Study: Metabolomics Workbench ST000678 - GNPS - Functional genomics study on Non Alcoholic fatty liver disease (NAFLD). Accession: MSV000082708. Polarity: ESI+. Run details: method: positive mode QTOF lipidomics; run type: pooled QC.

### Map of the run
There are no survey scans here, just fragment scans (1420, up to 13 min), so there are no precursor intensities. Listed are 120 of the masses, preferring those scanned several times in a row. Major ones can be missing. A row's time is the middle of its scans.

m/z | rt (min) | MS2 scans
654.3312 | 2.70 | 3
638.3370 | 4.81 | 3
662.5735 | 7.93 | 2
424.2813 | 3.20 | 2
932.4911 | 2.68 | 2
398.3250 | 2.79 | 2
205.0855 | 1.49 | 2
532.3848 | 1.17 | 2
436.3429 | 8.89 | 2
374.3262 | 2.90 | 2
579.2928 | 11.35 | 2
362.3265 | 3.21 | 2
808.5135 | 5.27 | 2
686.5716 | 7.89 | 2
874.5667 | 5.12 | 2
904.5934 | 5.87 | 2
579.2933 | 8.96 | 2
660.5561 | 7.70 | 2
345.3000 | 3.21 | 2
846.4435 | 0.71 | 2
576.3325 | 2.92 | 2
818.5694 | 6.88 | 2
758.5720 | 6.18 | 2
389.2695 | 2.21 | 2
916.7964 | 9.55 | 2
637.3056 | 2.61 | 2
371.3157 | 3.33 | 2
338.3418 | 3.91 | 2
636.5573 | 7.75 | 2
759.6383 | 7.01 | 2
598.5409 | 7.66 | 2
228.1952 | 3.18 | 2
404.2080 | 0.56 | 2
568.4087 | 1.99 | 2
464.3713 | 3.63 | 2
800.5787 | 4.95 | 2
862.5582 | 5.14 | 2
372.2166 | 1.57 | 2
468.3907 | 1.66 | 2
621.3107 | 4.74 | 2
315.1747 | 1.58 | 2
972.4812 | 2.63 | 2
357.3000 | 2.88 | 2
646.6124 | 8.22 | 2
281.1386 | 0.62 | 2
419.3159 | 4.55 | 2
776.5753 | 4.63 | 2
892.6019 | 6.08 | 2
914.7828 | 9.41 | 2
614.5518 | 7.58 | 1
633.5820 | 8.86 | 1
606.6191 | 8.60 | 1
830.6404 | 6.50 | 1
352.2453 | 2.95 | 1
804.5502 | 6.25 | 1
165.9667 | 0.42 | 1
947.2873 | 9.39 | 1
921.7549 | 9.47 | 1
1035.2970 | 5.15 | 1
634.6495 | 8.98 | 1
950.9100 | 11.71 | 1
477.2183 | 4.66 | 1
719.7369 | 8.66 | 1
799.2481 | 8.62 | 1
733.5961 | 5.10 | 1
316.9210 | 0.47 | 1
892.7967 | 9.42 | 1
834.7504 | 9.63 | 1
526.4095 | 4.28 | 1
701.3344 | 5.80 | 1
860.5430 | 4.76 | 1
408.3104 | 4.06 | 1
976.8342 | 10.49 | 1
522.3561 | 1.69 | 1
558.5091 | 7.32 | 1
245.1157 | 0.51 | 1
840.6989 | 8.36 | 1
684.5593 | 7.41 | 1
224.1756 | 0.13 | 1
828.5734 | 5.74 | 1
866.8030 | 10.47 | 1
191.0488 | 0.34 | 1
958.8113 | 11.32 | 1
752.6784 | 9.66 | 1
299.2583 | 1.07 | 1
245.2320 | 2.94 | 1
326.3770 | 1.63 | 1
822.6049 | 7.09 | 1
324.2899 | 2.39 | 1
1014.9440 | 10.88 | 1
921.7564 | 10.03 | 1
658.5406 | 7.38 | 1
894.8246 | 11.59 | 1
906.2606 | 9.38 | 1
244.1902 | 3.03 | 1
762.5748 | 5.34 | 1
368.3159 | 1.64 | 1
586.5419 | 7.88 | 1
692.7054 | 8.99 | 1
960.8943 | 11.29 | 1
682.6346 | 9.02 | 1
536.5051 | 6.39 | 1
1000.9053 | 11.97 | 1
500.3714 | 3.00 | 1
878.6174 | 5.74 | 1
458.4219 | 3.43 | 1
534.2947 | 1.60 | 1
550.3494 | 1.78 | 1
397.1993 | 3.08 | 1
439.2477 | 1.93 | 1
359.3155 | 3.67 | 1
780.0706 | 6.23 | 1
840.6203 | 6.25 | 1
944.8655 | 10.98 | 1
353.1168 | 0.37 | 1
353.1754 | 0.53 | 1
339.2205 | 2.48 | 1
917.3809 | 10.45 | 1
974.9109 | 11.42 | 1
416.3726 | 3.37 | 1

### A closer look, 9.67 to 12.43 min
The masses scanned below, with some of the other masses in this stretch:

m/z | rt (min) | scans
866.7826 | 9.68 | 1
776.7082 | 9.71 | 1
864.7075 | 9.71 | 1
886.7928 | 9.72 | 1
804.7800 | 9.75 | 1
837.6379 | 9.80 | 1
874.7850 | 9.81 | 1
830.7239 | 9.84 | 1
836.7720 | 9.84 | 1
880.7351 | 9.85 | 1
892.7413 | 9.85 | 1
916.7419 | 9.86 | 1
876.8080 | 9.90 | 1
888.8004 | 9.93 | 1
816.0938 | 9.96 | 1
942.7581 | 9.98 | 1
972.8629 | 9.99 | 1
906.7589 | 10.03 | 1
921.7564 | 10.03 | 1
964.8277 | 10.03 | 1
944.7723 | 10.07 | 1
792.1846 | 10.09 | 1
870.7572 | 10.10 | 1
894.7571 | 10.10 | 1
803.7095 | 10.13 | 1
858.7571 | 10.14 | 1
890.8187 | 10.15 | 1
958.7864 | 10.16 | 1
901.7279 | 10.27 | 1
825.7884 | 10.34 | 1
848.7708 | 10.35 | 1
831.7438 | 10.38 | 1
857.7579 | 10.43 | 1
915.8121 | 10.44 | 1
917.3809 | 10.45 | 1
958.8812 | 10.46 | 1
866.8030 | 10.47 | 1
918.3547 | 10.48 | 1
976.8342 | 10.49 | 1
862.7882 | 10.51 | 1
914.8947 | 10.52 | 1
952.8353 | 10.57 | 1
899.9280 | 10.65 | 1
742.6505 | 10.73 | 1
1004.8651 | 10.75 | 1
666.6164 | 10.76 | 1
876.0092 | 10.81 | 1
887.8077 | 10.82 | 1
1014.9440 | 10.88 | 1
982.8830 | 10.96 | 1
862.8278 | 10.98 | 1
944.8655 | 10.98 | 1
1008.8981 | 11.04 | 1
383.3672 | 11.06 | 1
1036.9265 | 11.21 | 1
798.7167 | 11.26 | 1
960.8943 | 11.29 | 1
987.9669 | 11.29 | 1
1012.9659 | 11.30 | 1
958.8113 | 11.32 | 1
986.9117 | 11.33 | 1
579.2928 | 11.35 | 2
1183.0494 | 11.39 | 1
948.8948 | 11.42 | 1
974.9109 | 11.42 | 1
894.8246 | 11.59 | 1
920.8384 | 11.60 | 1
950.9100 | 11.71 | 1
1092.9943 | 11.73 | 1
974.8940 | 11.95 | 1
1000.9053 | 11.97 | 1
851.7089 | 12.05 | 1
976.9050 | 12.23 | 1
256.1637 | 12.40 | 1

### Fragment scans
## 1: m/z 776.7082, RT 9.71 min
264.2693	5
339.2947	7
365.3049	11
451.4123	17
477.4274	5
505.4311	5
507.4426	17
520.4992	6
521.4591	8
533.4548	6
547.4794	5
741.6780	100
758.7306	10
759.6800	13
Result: Likely formula C49H90O5 ([M+NH4]+, ion C49H94NO5+). Class: Glycerolipids.
Fragment ions:
  m/z 741.6780 C49H89O4+ loss of H2O + NH3
  m/z 533.4548 C34H61O4+
  m/z 521.4591 C33H61O4+
  m/z 507.4426 C32H59O4+
  m/z 451.4123 C29H55O3+
  m/z 365.3049 C23H41O3+
  m/z 264.2693 C18H34N+

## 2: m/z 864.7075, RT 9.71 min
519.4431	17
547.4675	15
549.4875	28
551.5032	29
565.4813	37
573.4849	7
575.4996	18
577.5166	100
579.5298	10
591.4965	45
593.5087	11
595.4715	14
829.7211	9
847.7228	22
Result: Likely formula C55H90O6 ([M+NH4]+, ion C55H94NO6+). Class: Glycerolipids.
Fragment ions:
  m/z 595.4715 C39H63O4+
  m/z 591.4965 C37H67O5+
  m/z 577.5166 C37H69O4+
  m/z 573.4849 C37H65O4+
  m/z 565.4813 C35H65O5+
  m/z 551.5032 C35H67O4+
  m/z 549.4875 C35H65O4+

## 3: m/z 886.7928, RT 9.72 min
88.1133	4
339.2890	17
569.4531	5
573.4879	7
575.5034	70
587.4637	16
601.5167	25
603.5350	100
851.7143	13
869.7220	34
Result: Tentative composition C56H104NO6+.
Fragment ions:
  m/z 603.5350 C39H71O4+
  m/z 601.5167 C39H69O4+
  m/z 575.5034 C37H67O4+
  m/z 573.4879 C37H65O4+
  m/z 339.2890 C21H39O3+

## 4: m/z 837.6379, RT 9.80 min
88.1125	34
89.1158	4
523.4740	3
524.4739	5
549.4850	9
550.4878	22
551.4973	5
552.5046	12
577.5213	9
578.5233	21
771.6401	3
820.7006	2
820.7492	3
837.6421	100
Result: Tentative composition C51H90KO6+. Another ion of the same compound would help confirm this.
Fragment ions:
  m/z 837.6421 precursor
  m/z 577.5213 C37H69O4+
  m/z 551.4973 C37H68K+
  m/z 550.4878 C37H67K+•
  m/z 549.4850 C35H65O4+
  m/z 523.4740 C33H63O4+

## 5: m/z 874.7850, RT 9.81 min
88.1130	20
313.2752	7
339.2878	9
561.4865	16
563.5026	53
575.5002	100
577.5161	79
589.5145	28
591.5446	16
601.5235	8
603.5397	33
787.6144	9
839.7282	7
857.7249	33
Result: Ion formula C55H104NO6+; adduct and structure open.

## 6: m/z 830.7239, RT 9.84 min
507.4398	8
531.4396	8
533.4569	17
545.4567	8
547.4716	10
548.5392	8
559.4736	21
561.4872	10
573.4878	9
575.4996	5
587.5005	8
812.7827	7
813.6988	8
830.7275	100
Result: Ion formula C52H96NO6+; adduct and structure open. Class: Glycerolipids.
Fragment ions:
  m/z 830.7275 precursor
  m/z 813.6988 C52H93O6+ loss of NH3
  m/z 587.5005 C38H67O4+
  m/z 573.4878 C37H65O4+
  m/z 561.4872 C36H65O4+
  m/z 559.4736 C36H63O4+
  m/z 548.5392 C36H70NO2+
  m/z 547.4716 C35H63O4+
  m/z 545.4567 C35H61O4+
  m/z 533.4569 C34H61O4+
  m/z 531.4396 C34H59O4+
  m/z 507.4398 C32H59O4+

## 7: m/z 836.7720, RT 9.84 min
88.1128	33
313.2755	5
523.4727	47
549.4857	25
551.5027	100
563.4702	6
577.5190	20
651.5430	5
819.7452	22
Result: Ion formula C52H102NO6+; adduct and structure open.
Fragment ions:
  m/z 819.7452 C52H99O6+ loss of NH3
  m/z 577.5190 C37H69O4+
  m/z 551.5027 C35H67O4+
  m/z 549.4857 C35H65O4+
  m/z 523.4727 C33H63O4+

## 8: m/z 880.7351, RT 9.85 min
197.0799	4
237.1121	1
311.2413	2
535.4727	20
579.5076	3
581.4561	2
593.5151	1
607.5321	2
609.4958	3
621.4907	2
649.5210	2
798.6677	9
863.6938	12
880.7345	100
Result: Lipid: TG 53:7 (C56H94O6, [M+NH4]+).
Fragment ions:
  m/z 880.7345 precursor
  m/z 649.5210 C43H69O4+
  m/z 621.4907 C41H65O4+
  m/z 609.4958 C36H67NO6+•
  m/z 593.5151 C37H69O5+
  m/z 581.4561 C38H61O4+
  m/z 535.4727 C34H63O4+
  m/z 237.1121 C13H17O4+
  m/z 197.0799 C10H13O4+

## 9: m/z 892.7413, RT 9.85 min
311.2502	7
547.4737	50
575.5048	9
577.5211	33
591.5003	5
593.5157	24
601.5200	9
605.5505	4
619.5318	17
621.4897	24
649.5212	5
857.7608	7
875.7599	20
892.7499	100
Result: Precursor ion composition C57H98NO6+; no structure assigned.
Fragment ions:
  m/z 649.5212 C43H69O4+
  m/z 621.4897 C41H65O4+
  m/z 605.5505 C39H73O4+
  m/z 601.5200 C39H69O4+
  m/z 593.5157 C37H69O5+
  m/z 591.5003 C37H67O5+
  m/z 577.5211 C37H69O4+
  m/z 575.5048 C37H67O4+
  m/z 547.4737 C35H63O4+

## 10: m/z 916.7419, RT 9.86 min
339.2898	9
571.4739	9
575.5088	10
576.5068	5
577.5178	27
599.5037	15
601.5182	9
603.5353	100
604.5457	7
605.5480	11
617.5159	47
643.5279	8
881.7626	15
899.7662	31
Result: Tentative composition C59H98NO6+.
Fragment ions:
  m/z 643.5279 C41H71O5+
  m/z 617.5159 C39H69O5+
  m/z 605.5480 C39H73O4+
  m/z 604.5457 C42H70NO+
  m/z 603.5353 C39H71O4+
  m/z 601.5182 C39H69O4+
  m/z 599.5037 C39H67O4+
  m/z 577.5178 C37H69O4+
  m/z 571.4739 C37H63O4+
  m/z 339.2898 C21H39O3+

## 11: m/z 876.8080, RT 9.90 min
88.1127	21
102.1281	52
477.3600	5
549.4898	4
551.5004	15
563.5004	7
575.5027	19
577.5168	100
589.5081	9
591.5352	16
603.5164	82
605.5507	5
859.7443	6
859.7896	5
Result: Ion formula C55H106NO6+; adduct and structure open.
Fragment ions:
  m/z 605.5507 C39H73O4+
  m/z 591.5352 C38H71O4+
  m/z 577.5168 C37H69O4+
  m/z 575.5027 C37H67O4+
  m/z 563.5004 C36H67O4+
  m/z 551.5004 C35H67O4+
  m/z 549.4898 C35H65O4+

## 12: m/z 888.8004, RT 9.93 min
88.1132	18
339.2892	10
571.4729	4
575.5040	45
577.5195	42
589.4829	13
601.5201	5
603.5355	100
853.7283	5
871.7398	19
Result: Tentative composition C56H106NO6+.
Fragment ions:
  m/z 603.5355 C39H71O4+
  m/z 601.5201 C39H69O4+
  m/z 589.4829 C37H65O5+
  m/z 577.5195 C37H69O4+
  m/z 575.5040 C37H67O4+
  m/z 339.2892 C21H39O3+

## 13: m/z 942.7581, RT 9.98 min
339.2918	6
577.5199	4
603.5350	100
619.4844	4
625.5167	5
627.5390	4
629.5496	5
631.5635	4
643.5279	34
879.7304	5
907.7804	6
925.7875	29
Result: Likely formula C61H96O6 ([M+NH4]+, ion C61H100NO6+). This scan alone may not settle the call.
Fragment ions:
  m/z 643.5279 C41H71O5+
  m/z 631.5635 C41H75O4+
  m/z 629.5496 C41H73O4+
  m/z 625.5167 C41H69O4+
  m/z 603.5350 C39H71O4+
  m/z 577.5199 C37H69O4+

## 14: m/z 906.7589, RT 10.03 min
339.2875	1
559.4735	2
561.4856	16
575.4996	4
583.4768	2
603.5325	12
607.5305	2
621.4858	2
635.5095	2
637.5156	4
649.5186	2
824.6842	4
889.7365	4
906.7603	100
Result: Lipid: TG 55:8 (C58H96O6, [M+NH4]+).
Fragment ions:
  m/z 906.7603 precursor
  m/z 649.5186 C43H69O4+
  m/z 637.5156 C42H69O4+
  m/z 621.4858 C41H65O4+
  m/z 607.5305 C38H71O5+
  m/z 603.5325 C39H71O4+
  m/z 561.4856 C36H65O4+
  m/z 559.4735 C36H63O4+

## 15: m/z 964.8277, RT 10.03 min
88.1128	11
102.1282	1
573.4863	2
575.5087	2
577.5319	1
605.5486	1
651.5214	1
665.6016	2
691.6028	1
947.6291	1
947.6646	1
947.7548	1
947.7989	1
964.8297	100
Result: Precursor loses NH3 to 947.7989. Small ions: 102.1282 C6H16N+, 88.1128 C5H14N+.

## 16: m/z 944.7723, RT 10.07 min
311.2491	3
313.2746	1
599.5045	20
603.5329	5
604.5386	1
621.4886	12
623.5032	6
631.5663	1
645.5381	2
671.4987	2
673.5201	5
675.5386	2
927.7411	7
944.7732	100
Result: [M+NH4]+ of TG 58:10, C61H98O6 (rule-based lipid annotation). Only the total of carbons and double bonds is known.
Fragment ions:
  m/z 944.7732 precursor
  m/z 927.7411 C61H99O6+ loss of NH3
  m/z 673.5201 C45H69O4+
  m/z 631.5663 C41H75O4+
  m/z 623.5032 C41H67O4+
  m/z 621.4886 C41H65O4+
  m/z 603.5329 C39H71O4+
  m/z 599.5045 C39H67O4+
  m/z 313.2746 C19H37O3+

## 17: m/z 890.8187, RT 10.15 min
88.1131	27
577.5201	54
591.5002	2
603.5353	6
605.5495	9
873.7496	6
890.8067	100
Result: Ion formula C56H108NO6+; adduct and structure open.
Fragment ions:
  m/z 890.8067 precursor
  m/z 605.5495 C39H73O4+
  m/z 603.5353 C39H71O4+
  m/z 591.5002 C37H67O5+
  m/z 577.5201 C37H69O4+

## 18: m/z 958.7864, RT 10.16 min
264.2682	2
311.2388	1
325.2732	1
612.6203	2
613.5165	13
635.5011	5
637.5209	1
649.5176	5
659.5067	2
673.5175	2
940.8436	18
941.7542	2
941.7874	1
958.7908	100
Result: [M+NH4]+ of TG 59:10, C62H100O6 (rule-based lipid annotation).
Fragment ions:
  m/z 958.7908 precursor
  m/z 941.7542 C62H101O6+ loss of NH3
  m/z 673.5175 C45H69O4+
  m/z 659.5067 C44H67O4+
  m/z 649.5176 C43H69O4+
  m/z 637.5209 C42H69O4+
  m/z 635.5011 C42H67O4+
  m/z 613.5165 C40H69O4+
  m/z 325.2732 C20H37O3+
  m/z 264.2682 C18H34N+

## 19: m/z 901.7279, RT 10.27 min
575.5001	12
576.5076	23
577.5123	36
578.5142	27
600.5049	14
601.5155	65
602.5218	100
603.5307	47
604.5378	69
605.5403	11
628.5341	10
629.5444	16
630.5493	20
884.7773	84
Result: Tentative composition C57H98NaO6+.
Fragment ions:
  m/z 603.5307 C37H72NaO4+
  m/z 601.5155 C37H70NaO4+
  m/z 575.5001 C35H68NaO4+

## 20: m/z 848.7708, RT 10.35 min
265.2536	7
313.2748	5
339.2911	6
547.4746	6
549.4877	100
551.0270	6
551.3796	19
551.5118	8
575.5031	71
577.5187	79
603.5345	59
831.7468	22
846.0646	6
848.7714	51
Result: Lipid: TG 50:2 (C53H98O6, [M+NH4]+). Only the total of carbons and double bonds is known.
Fragment ions:
  m/z 848.7714 precursor
  m/z 831.7468 C53H99O6+ loss of NH3
  m/z 603.5345 C39H71O4+
  m/z 577.5187 C37H69O4+
  m/z 575.5031 C37H67O4+
  m/z 549.4877 C35H65O4+
  m/z 547.4746 C35H63O4+
  m/z 339.2911 C21H39O3+
  m/z 313.2748 C19H37O3+
  m/z 265.2536 C18H33O+

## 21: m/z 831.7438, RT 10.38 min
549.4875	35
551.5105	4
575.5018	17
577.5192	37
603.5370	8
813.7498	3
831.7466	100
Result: Elutes with scan 20, and together they fit one molecule, C53H98O6, as [M+NH4]+ there and [M+H]+ here. So this ion is probably C53H99O6+.
Fragment ions:
  m/z 831.7466 precursor
  m/z 603.5370 C39H71O4+
  m/z 577.5192 C37H69O4+
  m/z 575.5018 C37H67O4+
  m/z 549.4875 C35H65O4+

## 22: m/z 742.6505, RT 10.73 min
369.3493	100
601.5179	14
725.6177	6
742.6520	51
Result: Lipid: CE 24:6 (C51H80O2, [M+NH4]+).

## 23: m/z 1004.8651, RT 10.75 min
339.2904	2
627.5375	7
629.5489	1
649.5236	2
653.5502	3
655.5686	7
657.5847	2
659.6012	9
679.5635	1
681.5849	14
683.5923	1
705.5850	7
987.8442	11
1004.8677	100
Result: Ion formula C65H114NO6+; adduct and structure open. Class: Glycerolipids.
Fragment ions:
  m/z 1004.8677 precursor
  m/z 705.5850 C47H77O4+
  m/z 681.5849 C45H77O4+
  m/z 679.5635 C45H75O4+
  m/z 659.6012 C46H77NO+•
  m/z 653.5502 C43H73O4+
  m/z 629.5489 C41H73O4+
  m/z 339.2904 C21H39O3+

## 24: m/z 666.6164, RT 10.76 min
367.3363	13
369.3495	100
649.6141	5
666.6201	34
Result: Lipid: CE 18:2 (C45H76O2, [M+NH4]+). The chain is known only by its carbons and double bonds.
Fragment ions:
  m/z 666.6201 precursor
  m/z 367.3363 C27H43+

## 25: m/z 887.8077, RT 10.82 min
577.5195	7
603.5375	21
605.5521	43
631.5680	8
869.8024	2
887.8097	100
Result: Likely formula C57H106O6 ([M+H]+, ion C57H107O6+). Class: Glycerolipids.
Fragment ions:
  m/z 887.8097 precursor
  m/z 631.5680 C41H75O4+
  m/z 605.5521 C39H73O4+
  m/z 603.5375 C39H71O4+
  m/z 577.5195 C37H69O4+

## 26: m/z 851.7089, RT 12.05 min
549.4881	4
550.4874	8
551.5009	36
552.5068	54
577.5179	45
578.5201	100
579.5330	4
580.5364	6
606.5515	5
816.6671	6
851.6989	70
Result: Ion formula C53H96NaO6+; adduct and structure open. Another ion of the same compound would help confirm this.

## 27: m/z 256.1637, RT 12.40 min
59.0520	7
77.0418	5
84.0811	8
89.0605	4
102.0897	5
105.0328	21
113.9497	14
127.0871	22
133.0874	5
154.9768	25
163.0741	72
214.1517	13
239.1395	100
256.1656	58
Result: Precursor loses C2H2O to 214.1517. Small ions: 84.0811 C5H10N+.

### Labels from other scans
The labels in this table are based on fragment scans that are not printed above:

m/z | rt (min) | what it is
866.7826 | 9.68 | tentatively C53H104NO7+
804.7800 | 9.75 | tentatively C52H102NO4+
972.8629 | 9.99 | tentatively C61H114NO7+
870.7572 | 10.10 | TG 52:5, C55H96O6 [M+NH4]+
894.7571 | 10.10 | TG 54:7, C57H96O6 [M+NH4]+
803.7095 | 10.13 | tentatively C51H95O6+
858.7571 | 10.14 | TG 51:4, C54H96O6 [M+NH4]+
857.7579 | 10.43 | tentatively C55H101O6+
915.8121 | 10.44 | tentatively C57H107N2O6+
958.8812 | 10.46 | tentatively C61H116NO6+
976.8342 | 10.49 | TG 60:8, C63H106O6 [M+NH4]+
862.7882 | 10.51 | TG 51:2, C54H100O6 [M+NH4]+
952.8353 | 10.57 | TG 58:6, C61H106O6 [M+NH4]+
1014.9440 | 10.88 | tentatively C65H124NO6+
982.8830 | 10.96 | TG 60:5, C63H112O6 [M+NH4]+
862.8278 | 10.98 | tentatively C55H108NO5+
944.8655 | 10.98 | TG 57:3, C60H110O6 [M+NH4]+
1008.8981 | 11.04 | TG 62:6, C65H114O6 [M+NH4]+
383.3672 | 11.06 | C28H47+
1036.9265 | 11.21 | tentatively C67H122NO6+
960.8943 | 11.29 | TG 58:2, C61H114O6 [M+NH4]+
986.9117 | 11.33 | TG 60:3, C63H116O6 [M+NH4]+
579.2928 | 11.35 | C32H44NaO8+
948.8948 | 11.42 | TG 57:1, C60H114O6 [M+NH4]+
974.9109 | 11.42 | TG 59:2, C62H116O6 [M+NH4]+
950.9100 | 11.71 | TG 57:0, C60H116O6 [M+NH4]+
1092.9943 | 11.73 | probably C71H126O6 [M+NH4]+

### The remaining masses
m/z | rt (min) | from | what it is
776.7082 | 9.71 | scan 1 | probably C49H90O5 [M+NH4]+
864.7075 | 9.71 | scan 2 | probably C55H90O6 [M+NH4]+
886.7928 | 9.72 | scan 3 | tentatively C56H104NO6+
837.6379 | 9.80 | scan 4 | tentatively C51H90KO6+
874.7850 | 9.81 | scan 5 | probably C55H104NO6+
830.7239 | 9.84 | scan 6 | C52H96NO6+
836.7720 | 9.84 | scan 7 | C52H102NO6+
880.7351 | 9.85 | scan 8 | TG 53:7, C56H94O6 [M+NH4]+
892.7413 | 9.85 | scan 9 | C57H98NO6+
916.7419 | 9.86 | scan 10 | tentatively C59H98NO6+
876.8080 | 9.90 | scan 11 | C55H106NO6+
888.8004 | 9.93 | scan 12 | tentatively C56H106NO6+
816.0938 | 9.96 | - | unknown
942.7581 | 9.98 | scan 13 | probably C61H96O6 [M+NH4]+
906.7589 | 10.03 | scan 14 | TG 55:8, C58H96O6 [M+NH4]+
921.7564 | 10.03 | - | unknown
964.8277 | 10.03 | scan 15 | unknown
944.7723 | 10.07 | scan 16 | TG 58:10, C61H98O6 [M+NH4]+
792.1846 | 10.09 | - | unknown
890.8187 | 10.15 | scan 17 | C56H108NO6+
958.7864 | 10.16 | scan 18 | TG 59:10, C62H100O6 [M+NH4]+
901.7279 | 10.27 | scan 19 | tentatively C57H98NaO6+
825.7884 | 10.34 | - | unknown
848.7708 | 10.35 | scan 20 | TG 50:2, C53H98O6 [M+NH4]+
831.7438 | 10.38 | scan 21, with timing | probably [M+H]+ of the molecule that gives 848.7708 (TG 50:2)
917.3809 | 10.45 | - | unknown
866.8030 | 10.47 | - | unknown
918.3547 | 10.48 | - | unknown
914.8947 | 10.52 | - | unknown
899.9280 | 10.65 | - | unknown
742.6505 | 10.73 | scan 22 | CE 24:6, C51H80O2 [M+NH4]+
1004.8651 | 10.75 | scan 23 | C65H114NO6+
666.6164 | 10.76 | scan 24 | CE 18:2, C45H76O2 [M+NH4]+
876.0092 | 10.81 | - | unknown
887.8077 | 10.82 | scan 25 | probably C57H106O6 [M+H]+
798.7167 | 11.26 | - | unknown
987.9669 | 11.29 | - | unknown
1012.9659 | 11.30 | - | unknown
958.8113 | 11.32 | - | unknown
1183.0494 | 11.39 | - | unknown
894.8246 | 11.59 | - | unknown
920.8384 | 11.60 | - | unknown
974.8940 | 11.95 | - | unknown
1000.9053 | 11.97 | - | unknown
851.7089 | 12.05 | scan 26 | probably C53H96NaO6+
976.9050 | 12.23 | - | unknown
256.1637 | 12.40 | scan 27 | unknown

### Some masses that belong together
- At 10.35 min, 2 masses probably come from one molecule, TG 50:2 (C53H98O6): 848.7708 [M+NH4]+ and 831.7438 [M+H]+.